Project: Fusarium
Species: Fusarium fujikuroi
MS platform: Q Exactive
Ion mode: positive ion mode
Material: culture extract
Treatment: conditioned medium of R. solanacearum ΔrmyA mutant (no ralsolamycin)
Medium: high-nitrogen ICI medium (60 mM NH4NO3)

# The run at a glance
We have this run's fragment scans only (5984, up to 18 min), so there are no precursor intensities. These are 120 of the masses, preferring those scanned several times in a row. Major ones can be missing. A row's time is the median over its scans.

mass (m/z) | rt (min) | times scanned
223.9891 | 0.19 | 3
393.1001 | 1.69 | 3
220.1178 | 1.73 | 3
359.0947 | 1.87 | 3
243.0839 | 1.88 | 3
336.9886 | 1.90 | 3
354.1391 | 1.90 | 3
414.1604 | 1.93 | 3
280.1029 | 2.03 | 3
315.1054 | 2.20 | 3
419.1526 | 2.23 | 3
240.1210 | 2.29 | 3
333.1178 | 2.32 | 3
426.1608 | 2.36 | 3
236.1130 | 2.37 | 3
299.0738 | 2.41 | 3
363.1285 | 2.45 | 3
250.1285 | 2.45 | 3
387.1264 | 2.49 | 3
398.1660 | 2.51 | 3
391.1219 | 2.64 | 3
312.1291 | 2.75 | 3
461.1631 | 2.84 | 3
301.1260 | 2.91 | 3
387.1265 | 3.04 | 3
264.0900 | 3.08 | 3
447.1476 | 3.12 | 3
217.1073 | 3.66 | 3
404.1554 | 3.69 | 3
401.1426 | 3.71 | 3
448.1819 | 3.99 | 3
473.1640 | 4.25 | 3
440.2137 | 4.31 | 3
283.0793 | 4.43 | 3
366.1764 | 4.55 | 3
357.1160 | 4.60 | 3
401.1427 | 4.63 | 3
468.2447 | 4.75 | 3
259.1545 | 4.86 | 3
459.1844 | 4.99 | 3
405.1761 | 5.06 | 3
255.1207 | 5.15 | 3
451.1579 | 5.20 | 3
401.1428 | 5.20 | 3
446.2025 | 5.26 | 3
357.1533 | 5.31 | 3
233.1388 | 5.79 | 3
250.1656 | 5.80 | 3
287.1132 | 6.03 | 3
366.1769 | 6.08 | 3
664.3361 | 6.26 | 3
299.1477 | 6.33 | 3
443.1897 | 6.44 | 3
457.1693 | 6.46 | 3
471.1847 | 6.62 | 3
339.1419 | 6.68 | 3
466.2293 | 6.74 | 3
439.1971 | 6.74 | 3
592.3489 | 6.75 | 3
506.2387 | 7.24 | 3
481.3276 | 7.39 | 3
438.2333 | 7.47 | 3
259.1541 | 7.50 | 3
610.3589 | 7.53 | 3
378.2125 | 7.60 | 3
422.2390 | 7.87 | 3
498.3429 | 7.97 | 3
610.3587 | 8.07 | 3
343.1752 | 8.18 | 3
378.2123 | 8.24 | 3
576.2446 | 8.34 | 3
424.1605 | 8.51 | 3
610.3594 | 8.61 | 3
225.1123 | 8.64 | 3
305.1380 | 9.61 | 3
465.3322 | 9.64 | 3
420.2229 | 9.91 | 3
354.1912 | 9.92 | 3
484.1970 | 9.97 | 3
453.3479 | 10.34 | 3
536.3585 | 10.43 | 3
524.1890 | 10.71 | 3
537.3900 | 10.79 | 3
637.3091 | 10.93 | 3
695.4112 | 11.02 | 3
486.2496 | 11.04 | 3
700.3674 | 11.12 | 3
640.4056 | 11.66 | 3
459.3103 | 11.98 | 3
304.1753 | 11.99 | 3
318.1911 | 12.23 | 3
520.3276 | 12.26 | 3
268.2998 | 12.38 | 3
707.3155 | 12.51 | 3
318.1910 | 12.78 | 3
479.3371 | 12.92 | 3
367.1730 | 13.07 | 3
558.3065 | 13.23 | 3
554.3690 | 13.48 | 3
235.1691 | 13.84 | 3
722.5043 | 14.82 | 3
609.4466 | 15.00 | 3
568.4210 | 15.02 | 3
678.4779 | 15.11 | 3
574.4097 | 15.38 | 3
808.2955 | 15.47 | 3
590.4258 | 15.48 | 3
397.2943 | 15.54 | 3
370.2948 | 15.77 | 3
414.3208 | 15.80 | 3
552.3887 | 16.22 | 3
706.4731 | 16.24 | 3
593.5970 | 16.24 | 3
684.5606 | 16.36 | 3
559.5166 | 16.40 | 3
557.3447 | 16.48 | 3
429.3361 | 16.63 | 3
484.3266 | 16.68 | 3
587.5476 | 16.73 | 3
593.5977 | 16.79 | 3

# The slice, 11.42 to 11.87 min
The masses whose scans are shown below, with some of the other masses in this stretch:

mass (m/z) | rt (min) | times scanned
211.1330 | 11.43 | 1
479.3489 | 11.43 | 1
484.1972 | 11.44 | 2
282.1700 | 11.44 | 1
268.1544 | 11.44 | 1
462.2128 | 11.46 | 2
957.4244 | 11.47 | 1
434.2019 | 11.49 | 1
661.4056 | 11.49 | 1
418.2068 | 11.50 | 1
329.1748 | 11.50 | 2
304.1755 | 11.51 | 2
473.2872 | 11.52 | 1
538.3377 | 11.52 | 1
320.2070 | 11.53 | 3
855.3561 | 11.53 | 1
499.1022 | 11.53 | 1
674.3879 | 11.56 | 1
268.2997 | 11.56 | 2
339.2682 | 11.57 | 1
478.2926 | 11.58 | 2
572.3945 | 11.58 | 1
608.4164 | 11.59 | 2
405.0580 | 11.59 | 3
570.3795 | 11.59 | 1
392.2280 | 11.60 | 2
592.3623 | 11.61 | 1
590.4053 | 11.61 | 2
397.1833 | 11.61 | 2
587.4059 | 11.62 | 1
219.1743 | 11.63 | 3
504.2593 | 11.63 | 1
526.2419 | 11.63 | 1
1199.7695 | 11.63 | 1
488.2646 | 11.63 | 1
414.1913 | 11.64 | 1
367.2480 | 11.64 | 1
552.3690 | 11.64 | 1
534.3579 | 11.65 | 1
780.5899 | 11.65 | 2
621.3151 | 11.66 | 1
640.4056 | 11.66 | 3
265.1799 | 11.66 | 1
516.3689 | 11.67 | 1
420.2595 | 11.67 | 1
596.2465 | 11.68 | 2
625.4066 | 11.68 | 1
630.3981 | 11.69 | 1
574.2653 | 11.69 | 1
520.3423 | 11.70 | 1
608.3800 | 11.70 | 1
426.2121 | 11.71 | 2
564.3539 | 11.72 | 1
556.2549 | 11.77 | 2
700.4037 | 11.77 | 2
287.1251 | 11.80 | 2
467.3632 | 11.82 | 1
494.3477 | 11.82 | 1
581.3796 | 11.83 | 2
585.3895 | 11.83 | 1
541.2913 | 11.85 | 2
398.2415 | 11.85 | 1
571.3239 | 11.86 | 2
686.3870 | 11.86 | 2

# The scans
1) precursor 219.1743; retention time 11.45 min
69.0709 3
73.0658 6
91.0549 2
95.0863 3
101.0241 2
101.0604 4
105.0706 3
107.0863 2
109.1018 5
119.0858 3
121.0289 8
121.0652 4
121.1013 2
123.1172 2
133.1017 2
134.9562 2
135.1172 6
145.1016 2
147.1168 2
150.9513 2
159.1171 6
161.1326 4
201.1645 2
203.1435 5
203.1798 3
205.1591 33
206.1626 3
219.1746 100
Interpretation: Composition C15H23O+; not identified further. Confidence 1.00.
Annotated peaks:
  69.0709 C5H9+
  73.0658 C4H9O+
  91.0549 C7H7+
  95.0863 C7H11+
  105.0706 C8H9+
  107.0863 C8H11+
  109.1018 C8H13+
  119.0858 C9H11+
  121.0652 C8H9O+
  121.1013 C9H13+
  123.1172 C9H15+
  133.1017 C10H13+
  135.1172 C10H15+
  145.1016 C11H13+
  147.1168 C11H15+
  159.1171 C12H15+
  161.1326 C12H17+
  201.1645 C15H21+
  203.1435 C14H19O+
  205.1591 C14H21O+
  219.1746 C15H23O+ (precursor)
Ranked candidates for C15H24O2 [M+H-H2O]+:
  2,6-di-tert-butyl-4-methoxyphenol, COc1cc(C(C)(C)C)c(O)c(C(C)(C)C)c1 (0.12)
  3,5-Di-tert-butyl-4-hydroxybenzyl alcohol, CC(C)(C)c1cc(CO)cc(C(C)(C)C)c1O (0.10)
  other (0.78)

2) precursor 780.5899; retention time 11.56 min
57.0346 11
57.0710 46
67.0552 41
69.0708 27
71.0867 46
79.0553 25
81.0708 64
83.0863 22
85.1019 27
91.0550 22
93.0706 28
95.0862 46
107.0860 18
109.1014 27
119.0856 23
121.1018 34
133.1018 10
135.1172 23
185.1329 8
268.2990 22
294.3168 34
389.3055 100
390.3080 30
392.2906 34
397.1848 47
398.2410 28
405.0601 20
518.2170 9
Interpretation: Composition C45H83NO7P+; not identified further. Confidence 0.96. Likely class: Glycerophospholipids.
Annotated peaks:
  57.0346 C3H5O+
  57.0710 C4H9+
  67.0552 C5H7+
  69.0708 C5H9+
  71.0867 C5H11+
  79.0553 C6H7+
  81.0708 C6H9+
  83.0863 C6H11+
  85.1019 C6H13+
  91.0550 C7H7+
  93.0706 C7H9+
  95.0862 C7H11+
  107.0860 C8H11+
  109.1014 C8H13+
  119.0856 C9H11+
  121.1018 C9H13+
  133.1018 C10H13+
  135.1172 C10H15+
  185.1329 C14H17+
  294.3168 C20H40N+
  389.3055 C25H41O3+

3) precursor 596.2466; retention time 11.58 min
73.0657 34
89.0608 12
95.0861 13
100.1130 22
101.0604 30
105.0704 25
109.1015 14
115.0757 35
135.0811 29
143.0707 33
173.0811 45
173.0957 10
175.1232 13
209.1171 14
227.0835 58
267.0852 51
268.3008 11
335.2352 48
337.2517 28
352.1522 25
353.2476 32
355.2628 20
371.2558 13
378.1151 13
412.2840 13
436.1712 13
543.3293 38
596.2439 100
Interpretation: Fragments with one fitting formula: 109.1015 C8H13+, 105.0704 C8H9+, 101.0604 C5H9O2+, 100.1130 C6H14N+, 95.0861 C7H11+, 89.0608 C4H9O2+, 73.0657 C4H9O+. Commonly read as 89.0608 (polyethylene glycol unit), though other structures fit. Tentative formulas, best first: C30H39NNaO10+, score 0.10.

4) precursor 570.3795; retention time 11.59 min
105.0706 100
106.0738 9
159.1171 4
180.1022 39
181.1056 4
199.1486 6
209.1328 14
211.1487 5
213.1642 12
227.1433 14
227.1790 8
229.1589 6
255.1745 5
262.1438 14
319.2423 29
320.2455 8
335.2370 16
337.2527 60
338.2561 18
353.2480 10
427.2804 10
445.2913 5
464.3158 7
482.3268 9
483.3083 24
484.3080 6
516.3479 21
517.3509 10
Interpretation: [M+H]+ of C34H51NO6; a weak lead is COC(=O)C(Cc1ccccc1)NC(=O)CCC(C)C1CCC2C3C(O)CC4CC(O)CCC4(C)C3CC(O)C12C or something close to it. Confidence 0.51.
Annotated peaks:
  105.0706 C8H9+
  159.1171 C12H15+
  180.1022 C10H14NO2+
  199.1486 C15H19+
  209.1328 C16H17+
  211.1487 C16H19+
  213.1642 C16H21+
  227.1433 C16H19O+
  227.1790 C17H23+
  229.1589 C16H21O+
  255.1745 C18H23O+
  262.1438 C15H20NO3+
  319.2423 C24H31+
  335.2370 C24H31O+
  337.2527 C24H33O+
  353.2480 C24H33O2+
  464.3158 C30H42NO3+
  482.3268 C30H44NO4+
  484.3080 C29H42NO5+
  516.3479 C34H46NO3+
Ranked candidates for C34H51NO6 [M+H]+:
  COC(=O)C(Cc1ccccc1)NC(=O)CCC(C)C1CCC2C3C(O)CC4CC(O)CCC4(C)C3CC(O)C12C (0.14)
  CC(CCC(=O)NCC(=O)OCCc1ccccc1)C1CCC2C3C(O)CC4CC(O)CCC4(C)C3CC(O)C12C (in silico) (0.07)
  other (0.79)

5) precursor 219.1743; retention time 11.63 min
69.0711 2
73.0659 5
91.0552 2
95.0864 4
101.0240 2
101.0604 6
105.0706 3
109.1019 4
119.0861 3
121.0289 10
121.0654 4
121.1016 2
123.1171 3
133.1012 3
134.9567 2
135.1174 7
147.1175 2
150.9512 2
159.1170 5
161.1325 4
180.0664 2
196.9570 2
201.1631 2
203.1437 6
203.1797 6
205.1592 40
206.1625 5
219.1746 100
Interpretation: Composition C15H23O+; not identified further. Confidence 1.00.
Annotated peaks:
  69.0711 C5H9+
  73.0659 C4H9O+
  91.0552 C7H7+
  95.0864 C7H11+
  105.0706 C8H9+
  109.1019 C8H13+
  119.0861 C9H11+
  121.0654 C8H9O+
  121.1016 C9H13+
  123.1171 C9H15+
  133.1012 C10H13+
  135.1174 C10H15+
  147.1175 C11H15+
  159.1170 C12H15+
  161.1325 C12H17+
  203.1437 C14H19O+
  205.1592 C14H21O+
  219.1746 C15H23O+ (precursor)
Ranked candidates for C15H24O2 [M+H-H2O]+:
  2,6-di-tert-butyl-4-methoxyphenol, COc1cc(C(C)(C)C)c(O)c(C(C)(C)C)c1 (0.12)
  3,5-Di-tert-butyl-4-hydroxybenzyl alcohol, CC(C)(C)c1cc(CO)cc(C(C)(C)C)c1O (0.10)
  other (0.78)

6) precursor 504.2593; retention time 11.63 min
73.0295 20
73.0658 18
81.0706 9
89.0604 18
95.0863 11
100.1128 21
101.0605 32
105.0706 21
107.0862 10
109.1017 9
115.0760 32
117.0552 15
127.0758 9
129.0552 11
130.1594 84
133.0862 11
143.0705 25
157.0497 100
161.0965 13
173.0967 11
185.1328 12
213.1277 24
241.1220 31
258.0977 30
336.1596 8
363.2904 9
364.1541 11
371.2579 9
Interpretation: Best ion formula, uncertain: C27H38NO8+. Confidence 0.56.
Annotated peaks:
  73.0295 C3H5O2+
  73.0658 C4H9O+
  81.0706 C6H9+
  95.0863 C7H11+
  100.1128 C6H14N+
  101.0605 C5H9O2+
  105.0706 C8H9+
  107.0862 C8H11+
  109.1017 C8H13+
  115.0760 C6H11O2+
  117.0552 C5H9O3+
  127.0758 C7H11O2+
  129.0552 C6H9O3+
  130.1594 C8H20N+
  157.0497 C7H9O4+
  161.0965 C11H13O+
  173.0967 C12H13O+
  185.1328 C14H17+
  213.1277 C15H17O+
  241.1220 C16H17O2+
  258.0977 C11H16NO6+
  364.1541 C19H24O7+•
  371.2579 C24H35O3+

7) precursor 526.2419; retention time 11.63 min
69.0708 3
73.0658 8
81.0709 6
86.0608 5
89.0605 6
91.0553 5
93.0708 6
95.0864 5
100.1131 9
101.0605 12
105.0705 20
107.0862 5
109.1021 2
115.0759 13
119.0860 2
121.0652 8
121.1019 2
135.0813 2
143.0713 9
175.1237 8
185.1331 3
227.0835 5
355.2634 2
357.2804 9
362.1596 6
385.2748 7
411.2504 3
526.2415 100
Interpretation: Fragments with one fitting formula: 135.0813 C9H11O+, 121.1019 C9H13+, 119.0860 C9H11+, 109.1021 C8H13+, 107.0862 C8H11+, 105.0705 C8H9+, 101.0605 C5H9O2+, 100.1131 C6H14N+, 95.0864 C7H11+, 93.0708 C7H9+, 91.0553 C7H7+, 89.0605 C4H9O2+, 86.0608 C4H8NO+, 81.0709 C6H9+, 73.0658 C4H9O+, 69.0708 C5H9+. Commonly read as 91.0553 (benzyl or tropylium), 89.0605 (polyethylene glycol unit), though other structures fit.

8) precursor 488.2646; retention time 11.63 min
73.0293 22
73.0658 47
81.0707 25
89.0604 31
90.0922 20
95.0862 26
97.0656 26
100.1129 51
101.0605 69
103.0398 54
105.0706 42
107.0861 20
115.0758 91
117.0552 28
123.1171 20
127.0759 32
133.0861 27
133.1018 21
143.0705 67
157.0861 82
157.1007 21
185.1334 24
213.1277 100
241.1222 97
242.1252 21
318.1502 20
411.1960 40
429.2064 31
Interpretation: Likely formula C27H37NO7 ([M+H]+, ion C27H38NO7+). Confidence 0.81.
Annotated peaks:
  73.0293 C3H5O2+
  73.0658 C4H9O+
  81.0707 C6H9+
  90.0922 C4H12NO+
  95.0862 C7H11+
  97.0656 C6H9O+
  100.1129 C6H14N+
  101.0605 C5H9O2+
  103.0398 C4H7O3+
  105.0706 C8H9+
  107.0861 C8H11+
  115.0758 C6H11O2+
  117.0552 C5H9O3+
  123.1171 C9H15+
  127.0759 C7H11O2+
  133.1018 C10H13+
  157.0861 C8H13O3+
  185.1334 C14H17+
  213.1277 C15H17O+
  241.1222 C16H17O2+

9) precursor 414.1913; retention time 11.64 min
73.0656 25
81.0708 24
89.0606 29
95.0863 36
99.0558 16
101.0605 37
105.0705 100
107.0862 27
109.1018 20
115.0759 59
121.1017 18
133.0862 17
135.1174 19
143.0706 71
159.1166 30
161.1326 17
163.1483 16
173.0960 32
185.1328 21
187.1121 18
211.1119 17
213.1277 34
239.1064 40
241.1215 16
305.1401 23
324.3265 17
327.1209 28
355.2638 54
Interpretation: Likely formula C23H27NO6 ([M+H]+, ion C23H28NO6+). Confidence 0.80.
Annotated peaks:
  73.0656 C4H9O+
  81.0708 C6H9+
  95.0863 C7H11+
  101.0605 C5H9O2+
  105.0705 C8H9+
  107.0862 C8H11+
  109.1018 C8H13+
  115.0759 C6H11O2+
  121.1017 C9H13+
  135.1174 C10H15+
  159.1166 C12H15+
  161.1326 C12H17+
  163.1483 C12H19+
  173.0960 C12H13O+
  185.1328 C14H17+
  187.1121 C13H15O+
  211.1119 C15H15O+
  213.1277 C15H17O+
  239.1064 C16H15O2+
  305.1401 C17H21O5+

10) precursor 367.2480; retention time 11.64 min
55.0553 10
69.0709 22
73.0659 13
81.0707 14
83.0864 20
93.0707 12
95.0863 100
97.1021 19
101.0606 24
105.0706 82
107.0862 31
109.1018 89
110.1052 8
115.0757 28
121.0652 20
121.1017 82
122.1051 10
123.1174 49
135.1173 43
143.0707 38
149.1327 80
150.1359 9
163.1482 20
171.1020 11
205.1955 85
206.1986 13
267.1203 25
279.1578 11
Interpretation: Likely formula C21H34O5 ([M+H]+, ion C21H35O5+). Confidence 0.83.
Annotated peaks:
  55.0553 C4H7+
  69.0709 C5H9+
  73.0659 C4H9O+
  81.0707 C6H9+
  83.0864 C6H11+
  93.0707 C7H9+
  95.0863 C7H11+
  97.1021 C7H13+
  101.0606 C5H9O2+
  105.0706 C8H9+
  107.0862 C8H11+
  109.1018 C8H13+
  115.0757 C6H11O2+
  121.0652 C8H9O+
  121.1017 C9H13+
  123.1174 C9H15+
  135.1173 C10H15+
  149.1327 C11H17+
  163.1482 C12H19+
  171.1020 C9H15O3+
  205.1955 C15H25+

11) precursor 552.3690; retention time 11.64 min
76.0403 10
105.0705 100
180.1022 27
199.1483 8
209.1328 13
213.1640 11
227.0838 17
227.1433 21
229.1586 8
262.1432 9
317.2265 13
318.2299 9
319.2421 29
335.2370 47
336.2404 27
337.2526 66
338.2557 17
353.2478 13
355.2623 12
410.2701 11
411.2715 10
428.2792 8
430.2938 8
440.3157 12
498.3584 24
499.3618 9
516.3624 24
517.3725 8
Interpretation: Fragments with one fitting formula: 105.0705 C8H9+, 76.0403 C2H6NO2+. Tentative formulas, best first: C27H55NO8P+, score 0.16.

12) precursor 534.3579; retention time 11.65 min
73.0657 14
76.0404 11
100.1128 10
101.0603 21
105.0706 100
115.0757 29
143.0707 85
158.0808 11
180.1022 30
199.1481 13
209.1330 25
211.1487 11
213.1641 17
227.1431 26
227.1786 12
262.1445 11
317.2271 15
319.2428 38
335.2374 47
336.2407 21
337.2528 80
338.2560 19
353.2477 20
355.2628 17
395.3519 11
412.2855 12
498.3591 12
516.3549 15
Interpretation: Comes out with scan 4, and the two masses fit one molecule, C34H51NO6, as [M+H]+ there and [M+H-2H2O]+ here. The ion is then C34H48NO4+.
Annotated peaks:
  73.0657 C4H9O+
  76.0404 C2H6NO2+
  100.1128 C6H14N+
  101.0603 C5H9O2+
  105.0706 C8H9+
  115.0757 C6H11O2+
  158.0808 C7H12NO3+
  180.1022 C10H14NO2+
  199.1481 C15H19+
  209.1330 C16H17+
  211.1487 C16H19+
  213.1641 C16H21+
  227.1431 C16H19O+
  262.1445 C15H20NO3+
  317.2271 C24H29+
  319.2428 C24H31+
  335.2374 C24H31O+
  337.2528 C24H33O+
  353.2477 C24H33O2+
  355.2628 C24H35O2+
  412.2855 C26H38NO3+
Ranked candidates for C34H51NO6 [M+H-2H2O]+:
  CC(CCC(=O)NCC(=O)OCCc1ccccc1)C1CCC2C3C(O)CC4CC(O)CCC4(C)C3CC(O)C12C (in silico) (0.07)
  COC(=O)C(Cc1ccccc1)NC(=O)CCC(C)C1CCC2C3C(O)CC4CC(O)CCC4(C)C3CC(O)C12C (0.03)
  other (0.90)

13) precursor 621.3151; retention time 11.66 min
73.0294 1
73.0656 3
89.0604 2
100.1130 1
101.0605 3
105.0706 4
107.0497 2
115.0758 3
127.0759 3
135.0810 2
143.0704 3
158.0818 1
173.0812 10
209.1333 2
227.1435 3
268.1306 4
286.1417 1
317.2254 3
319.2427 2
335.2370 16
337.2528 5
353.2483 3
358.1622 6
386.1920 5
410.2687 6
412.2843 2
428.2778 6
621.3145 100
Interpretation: Fragments with one fitting formula: 105.0706 C8H9+, 101.0605 C5H9O2+, 100.1130 C6H14N+, 89.0604 C4H9O2+, 73.0656 C4H9O+, 73.0294 C3H5O2+.

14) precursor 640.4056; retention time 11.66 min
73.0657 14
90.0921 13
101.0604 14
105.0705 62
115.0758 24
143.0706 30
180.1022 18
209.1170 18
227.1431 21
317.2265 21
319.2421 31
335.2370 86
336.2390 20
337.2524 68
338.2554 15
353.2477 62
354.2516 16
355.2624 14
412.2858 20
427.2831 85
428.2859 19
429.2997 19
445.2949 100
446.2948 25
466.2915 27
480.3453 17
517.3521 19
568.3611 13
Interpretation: Fragments with one fitting formula: 105.0705 C8H9+, 101.0604 C5H9O2+, 90.0921 C4H12NO+, 73.0657 C4H9O+.

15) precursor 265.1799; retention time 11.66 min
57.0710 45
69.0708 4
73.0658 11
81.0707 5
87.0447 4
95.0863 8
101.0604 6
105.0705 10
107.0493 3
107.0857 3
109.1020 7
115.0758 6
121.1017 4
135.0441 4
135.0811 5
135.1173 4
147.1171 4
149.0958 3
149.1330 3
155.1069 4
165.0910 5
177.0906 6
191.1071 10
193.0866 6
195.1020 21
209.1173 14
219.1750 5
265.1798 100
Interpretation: Composition C16H25O3+; not identified further. Confidence 0.99.
Annotated peaks:
  57.0710 C4H9+
  69.0708 C5H9+
  73.0658 C4H9O+
  81.0707 C6H9+
  87.0447 C4H7O2+
  95.0863 C7H11+
  101.0604 C5H9O2+
  105.0705 C8H9+
  107.0493 C7H7O+
  107.0857 C8H11+
  109.1020 C8H13+
  115.0758 C6H11O2+
  121.1017 C9H13+
  135.0441 C8H7O2+
  135.0811 C9H11O+
  135.1173 C10H15+
  147.1171 C11H15+
  149.0958 C10H13O+
  149.1330 C11H17+
  155.1069 C9H15O2+
  165.0910 C10H13O2+
  177.0906 C11H13O2+
  191.1071 C12H15O2+
  193.0866 C11H13O3+
  195.1020 C11H15O3+
  209.1173 C12H17O3+
  219.1750 C15H23O+
  265.1798 C16H25O3+ (precursor)

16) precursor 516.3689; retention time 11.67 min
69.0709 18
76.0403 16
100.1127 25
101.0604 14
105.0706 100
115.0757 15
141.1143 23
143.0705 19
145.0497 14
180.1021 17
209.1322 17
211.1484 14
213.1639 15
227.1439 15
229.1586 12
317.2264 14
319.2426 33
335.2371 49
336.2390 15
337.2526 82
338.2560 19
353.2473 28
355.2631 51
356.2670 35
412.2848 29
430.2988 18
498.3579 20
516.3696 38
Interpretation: Best ion formula, uncertain: C31H50NO5+. Confidence 0.57.
Annotated peaks:
  69.0709 C5H9+
  76.0403 C2H6NO2+
  100.1127 C6H14N+
  101.0604 C5H9O2+
  105.0706 C8H9+
  115.0757 C6H11O2+
  145.0497 C6H9O4+
  180.1021 C10H14NO2+
  209.1322 C16H17+
  211.1484 C16H19+
  213.1639 C16H21+
  227.1439 C16H19O+
  229.1586 C16H21O+
  337.2526 C24H33O+
  353.2473 C24H33O2+
  355.2631 C24H35O2+
  412.2848 C26H38NO3+
  430.2988 C26H40NO4+
  498.3579 C31H48NO4+
  516.3696 C31H50NO5+ (precursor)

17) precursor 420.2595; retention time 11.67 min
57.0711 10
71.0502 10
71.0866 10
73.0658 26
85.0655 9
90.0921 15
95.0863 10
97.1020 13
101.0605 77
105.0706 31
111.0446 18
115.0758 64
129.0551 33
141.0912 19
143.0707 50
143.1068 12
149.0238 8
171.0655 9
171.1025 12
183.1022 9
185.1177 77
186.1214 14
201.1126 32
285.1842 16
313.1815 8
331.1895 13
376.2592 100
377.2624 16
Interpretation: Fragments with one fitting formula: 105.0706 C8H9+, 101.0605 C5H9O2+, 97.1020 C7H13+, 95.0863 C7H11+, 90.0921 C4H12NO+, 85.0655 C5H9O+, 73.0658 C4H9O+, 71.0866 C5H11+, 71.0502 C4H7O+, 57.0711 C4H9+.

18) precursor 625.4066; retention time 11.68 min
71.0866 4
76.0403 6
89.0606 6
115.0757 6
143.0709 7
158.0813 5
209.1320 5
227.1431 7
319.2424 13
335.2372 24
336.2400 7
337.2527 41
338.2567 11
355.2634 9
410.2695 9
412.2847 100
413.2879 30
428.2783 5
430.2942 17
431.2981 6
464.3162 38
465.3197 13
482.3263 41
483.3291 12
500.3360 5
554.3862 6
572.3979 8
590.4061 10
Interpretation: Likely formula C33H53NO9 ([M+NH4]+, ion C33H57N2O9+). This scan alone may not settle the call. Confidence 0.76.
Annotated peaks:
  71.0866 C5H11+
  76.0403 C2H6NO2+
  115.0757 C6H11O2+
  158.0813 C7H12NO3+
  209.1320 C16H17+
  227.1431 C16H19O+
  319.2424 C24H31+
  335.2372 C24H31O+
  337.2527 C24H33O+
  355.2634 C24H35O2+
  412.2847 C23H40O6+•
  464.3162 C30H42NO3+
  482.3263 C30H44NO4+
Ranked candidates for C33H53NO9 [M+NH4]+:
  CC(CCC(=O)NCC(=O)O)C1CCC2C3C(O)CC4CC(OC(=O)CCCCCC(=O)O)CCC4(C)C3CC(O)C12C (in silico) (0.15)
  other (0.85)

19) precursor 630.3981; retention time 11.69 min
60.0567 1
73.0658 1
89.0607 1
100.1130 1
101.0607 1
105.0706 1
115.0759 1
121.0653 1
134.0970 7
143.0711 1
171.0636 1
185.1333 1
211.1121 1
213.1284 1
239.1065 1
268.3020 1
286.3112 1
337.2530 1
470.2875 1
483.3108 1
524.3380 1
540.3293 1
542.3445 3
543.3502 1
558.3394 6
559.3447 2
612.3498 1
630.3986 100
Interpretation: Fragments with one fitting formula: 134.0970 C9H12N+, 105.0706 C8H9+, 101.0607 C5H9O2+, 100.1130 C6H14N+, 89.0607 C4H9O2+, 73.0658 C4H9O+. Commonly read as 89.0607 (polyethylene glycol unit), though other structures fit. Tentative formulas, best first: C36H56NO8+, score 0.24; C34H57NNaO8+, score 0.11.

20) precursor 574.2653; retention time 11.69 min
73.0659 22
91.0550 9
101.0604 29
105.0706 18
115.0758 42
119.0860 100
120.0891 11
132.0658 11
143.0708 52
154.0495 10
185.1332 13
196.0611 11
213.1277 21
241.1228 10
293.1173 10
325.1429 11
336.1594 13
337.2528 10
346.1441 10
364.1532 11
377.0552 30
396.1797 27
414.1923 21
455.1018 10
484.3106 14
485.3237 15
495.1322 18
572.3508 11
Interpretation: Fragments with one fitting formula: 132.0658 C5H10NO3+, 119.0860 C9H11+, 105.0706 C8H9+, 101.0604 C5H9O2+, 91.0550 C7H7+, 73.0659 C4H9O+.

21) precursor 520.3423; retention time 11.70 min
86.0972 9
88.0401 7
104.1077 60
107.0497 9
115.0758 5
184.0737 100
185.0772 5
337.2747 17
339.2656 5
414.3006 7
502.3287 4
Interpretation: lysophosphatidylcholine; LPC 18:2; C26H50NO7P; [M+H]+. Double-bond position and branching are not determined.
Annotated peaks:
  86.0972 C5H12N+
  88.0401 C3H6NO2+
  104.1077 C5H14NO+
  107.0497 C7H7O+
  115.0758 C6H11O2+
  184.0737 C5H15NO4P+
  337.2747 C21H37O3+
  339.2656 C17H40O4P+
  502.3287 C26H49NO6P+

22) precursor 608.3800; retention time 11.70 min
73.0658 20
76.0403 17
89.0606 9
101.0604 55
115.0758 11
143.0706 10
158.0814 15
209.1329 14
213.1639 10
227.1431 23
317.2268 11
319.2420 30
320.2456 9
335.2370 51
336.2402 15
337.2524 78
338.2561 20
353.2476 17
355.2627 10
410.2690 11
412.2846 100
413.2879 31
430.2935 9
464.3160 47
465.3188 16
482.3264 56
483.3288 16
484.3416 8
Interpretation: Likely formula C33H53NO9 ([M+H]+, ion C33H54NO9+). This scan alone may not settle the call. Confidence 0.76.
Annotated peaks:
  73.0658 C4H9O+
  76.0403 C2H6NO2+
  101.0604 C5H9O2+
  115.0758 C6H11O2+
  158.0814 C7H12NO3+
  209.1329 C16H17+
  213.1639 C16H21+
  227.1431 C16H19O+
  317.2268 C24H29+
  319.2420 C24H31+
  337.2524 C24H33O+
  353.2476 C24H33O2+
  355.2627 C24H35O2+
  410.2690 C23H38O6+•
  412.2846 C26H38NO3+
  464.3160 C30H42NO3+
  482.3264 C30H44NO4+

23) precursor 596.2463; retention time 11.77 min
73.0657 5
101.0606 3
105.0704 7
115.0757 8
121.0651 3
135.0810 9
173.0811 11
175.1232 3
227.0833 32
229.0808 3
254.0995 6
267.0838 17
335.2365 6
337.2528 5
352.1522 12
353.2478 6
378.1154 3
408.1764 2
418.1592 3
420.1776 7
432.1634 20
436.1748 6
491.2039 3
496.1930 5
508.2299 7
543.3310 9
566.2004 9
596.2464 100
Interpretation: Fragments with one fitting formula: 105.0704 C8H9+, 101.0606 C5H9O2+, 73.0657 C4H9O+.

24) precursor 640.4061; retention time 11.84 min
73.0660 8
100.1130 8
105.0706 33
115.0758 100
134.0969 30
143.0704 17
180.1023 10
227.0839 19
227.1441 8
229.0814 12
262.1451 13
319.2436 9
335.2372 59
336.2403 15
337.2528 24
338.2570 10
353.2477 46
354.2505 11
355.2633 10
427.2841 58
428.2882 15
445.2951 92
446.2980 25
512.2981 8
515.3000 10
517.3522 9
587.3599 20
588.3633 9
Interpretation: Fragments with one fitting formula: 134.0969 C9H12N+, 105.0706 C8H9+, 100.1130 C6H14N+, 73.0660 C4H9O+.

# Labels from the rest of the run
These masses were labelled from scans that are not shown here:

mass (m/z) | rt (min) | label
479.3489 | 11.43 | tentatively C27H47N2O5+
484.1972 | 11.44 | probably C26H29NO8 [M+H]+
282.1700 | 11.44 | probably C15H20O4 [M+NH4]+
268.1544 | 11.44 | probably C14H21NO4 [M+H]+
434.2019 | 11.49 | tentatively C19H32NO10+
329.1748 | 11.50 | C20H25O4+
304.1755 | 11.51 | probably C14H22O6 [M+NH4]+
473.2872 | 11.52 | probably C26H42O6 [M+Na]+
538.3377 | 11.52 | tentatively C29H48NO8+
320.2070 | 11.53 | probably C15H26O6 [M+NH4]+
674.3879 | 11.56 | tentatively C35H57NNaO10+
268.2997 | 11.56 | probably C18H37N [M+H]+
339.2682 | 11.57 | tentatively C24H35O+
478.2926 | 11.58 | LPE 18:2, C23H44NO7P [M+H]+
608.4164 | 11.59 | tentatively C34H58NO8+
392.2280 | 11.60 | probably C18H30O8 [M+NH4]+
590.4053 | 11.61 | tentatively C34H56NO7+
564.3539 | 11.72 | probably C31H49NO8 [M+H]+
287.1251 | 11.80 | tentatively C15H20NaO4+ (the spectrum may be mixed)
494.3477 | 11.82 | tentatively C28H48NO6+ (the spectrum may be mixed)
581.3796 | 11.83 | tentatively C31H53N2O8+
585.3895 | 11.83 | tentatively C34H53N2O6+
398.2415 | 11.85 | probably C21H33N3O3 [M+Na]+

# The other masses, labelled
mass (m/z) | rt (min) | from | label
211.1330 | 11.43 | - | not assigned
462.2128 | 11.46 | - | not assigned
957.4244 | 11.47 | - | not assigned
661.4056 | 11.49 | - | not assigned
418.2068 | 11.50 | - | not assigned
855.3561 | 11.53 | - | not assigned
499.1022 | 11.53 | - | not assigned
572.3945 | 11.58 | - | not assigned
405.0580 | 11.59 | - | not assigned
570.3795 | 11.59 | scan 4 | tentatively COC(=O)C(Cc1ccccc1)NC(=O)CCC(C)C1CCC2C3C(O)CC4CC(O)CCC4(C)C3CC(O)C12C or an isomer, C34H51NO6 [M+H]+
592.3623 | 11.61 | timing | probably [M+Na]+ of the molecule that gives 570.3795 (C34H51NO6)
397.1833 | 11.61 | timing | probably [M+Na]+ of the molecule that gives 392.2280 (C18H30O8)
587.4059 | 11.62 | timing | probably [M+NH4]+ of the molecule that gives 570.3795 (C34H51NO6)
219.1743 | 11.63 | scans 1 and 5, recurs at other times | C15H23O+ (perhaps background, or a peak's tail)
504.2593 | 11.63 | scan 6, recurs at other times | tentatively C27H38NO8+ (perhaps background, or a peak's tail)
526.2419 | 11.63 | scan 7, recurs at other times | not assigned (perhaps background, or a peak's tail)
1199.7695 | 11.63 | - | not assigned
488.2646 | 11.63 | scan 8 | probably C27H37NO7 [M+H]+
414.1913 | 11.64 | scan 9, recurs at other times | probably C23H27NO6 [M+H]+ (perhaps background, or a peak's tail)
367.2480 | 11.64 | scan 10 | probably C21H34O5 [M+H]+
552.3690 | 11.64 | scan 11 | not assigned
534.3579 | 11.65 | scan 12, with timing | probably [M+H-2H2O]+ of the molecule that gives 570.3795 (C34H51NO6)
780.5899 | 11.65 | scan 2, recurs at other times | C45H83NO7P+ (perhaps background, or a peak's tail)
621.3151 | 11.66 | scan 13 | not assigned
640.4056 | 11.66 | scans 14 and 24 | not assigned
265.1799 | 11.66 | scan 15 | C16H25O3+
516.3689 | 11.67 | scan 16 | tentatively C31H50NO5+
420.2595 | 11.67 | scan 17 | not assigned
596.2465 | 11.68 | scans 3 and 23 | not assigned
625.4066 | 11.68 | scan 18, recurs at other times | probably C33H53NO9 [M+NH4]+ (perhaps background, or a peak's tail)
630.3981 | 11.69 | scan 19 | not assigned
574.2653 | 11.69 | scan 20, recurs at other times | not assigned (perhaps background, or a peak's tail)
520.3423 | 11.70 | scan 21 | LPC 18:2, C26H50NO7P [M+H]+
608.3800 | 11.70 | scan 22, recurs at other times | probably C33H53NO9 [M+H]+ (perhaps background, or a peak's tail)
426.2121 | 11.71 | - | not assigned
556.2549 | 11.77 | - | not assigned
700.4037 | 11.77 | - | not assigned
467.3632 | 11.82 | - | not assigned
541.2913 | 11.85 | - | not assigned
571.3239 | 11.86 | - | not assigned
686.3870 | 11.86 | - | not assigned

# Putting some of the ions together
- At 11.59 min, 4 masses probably come from one molecule, tentatively COC(=O)C(Cc1ccccc1)NC(=O)CCC(C)C1CCC2C3C(O)CC4CC(O)CCC4(C)C3CC(O)C12C or an isomer (C34H51NO6): 570.3795 [M+H]+, 592.3623 [M+Na]+, 587.4059 [M+NH4]+ and 534.3579 [M+H-2H2O]+.
- At 11.60 min, 2 masses probably come from one molecule, C18H30O8: 392.2280 [M+NH4]+ and 397.1833 [M+Na]+.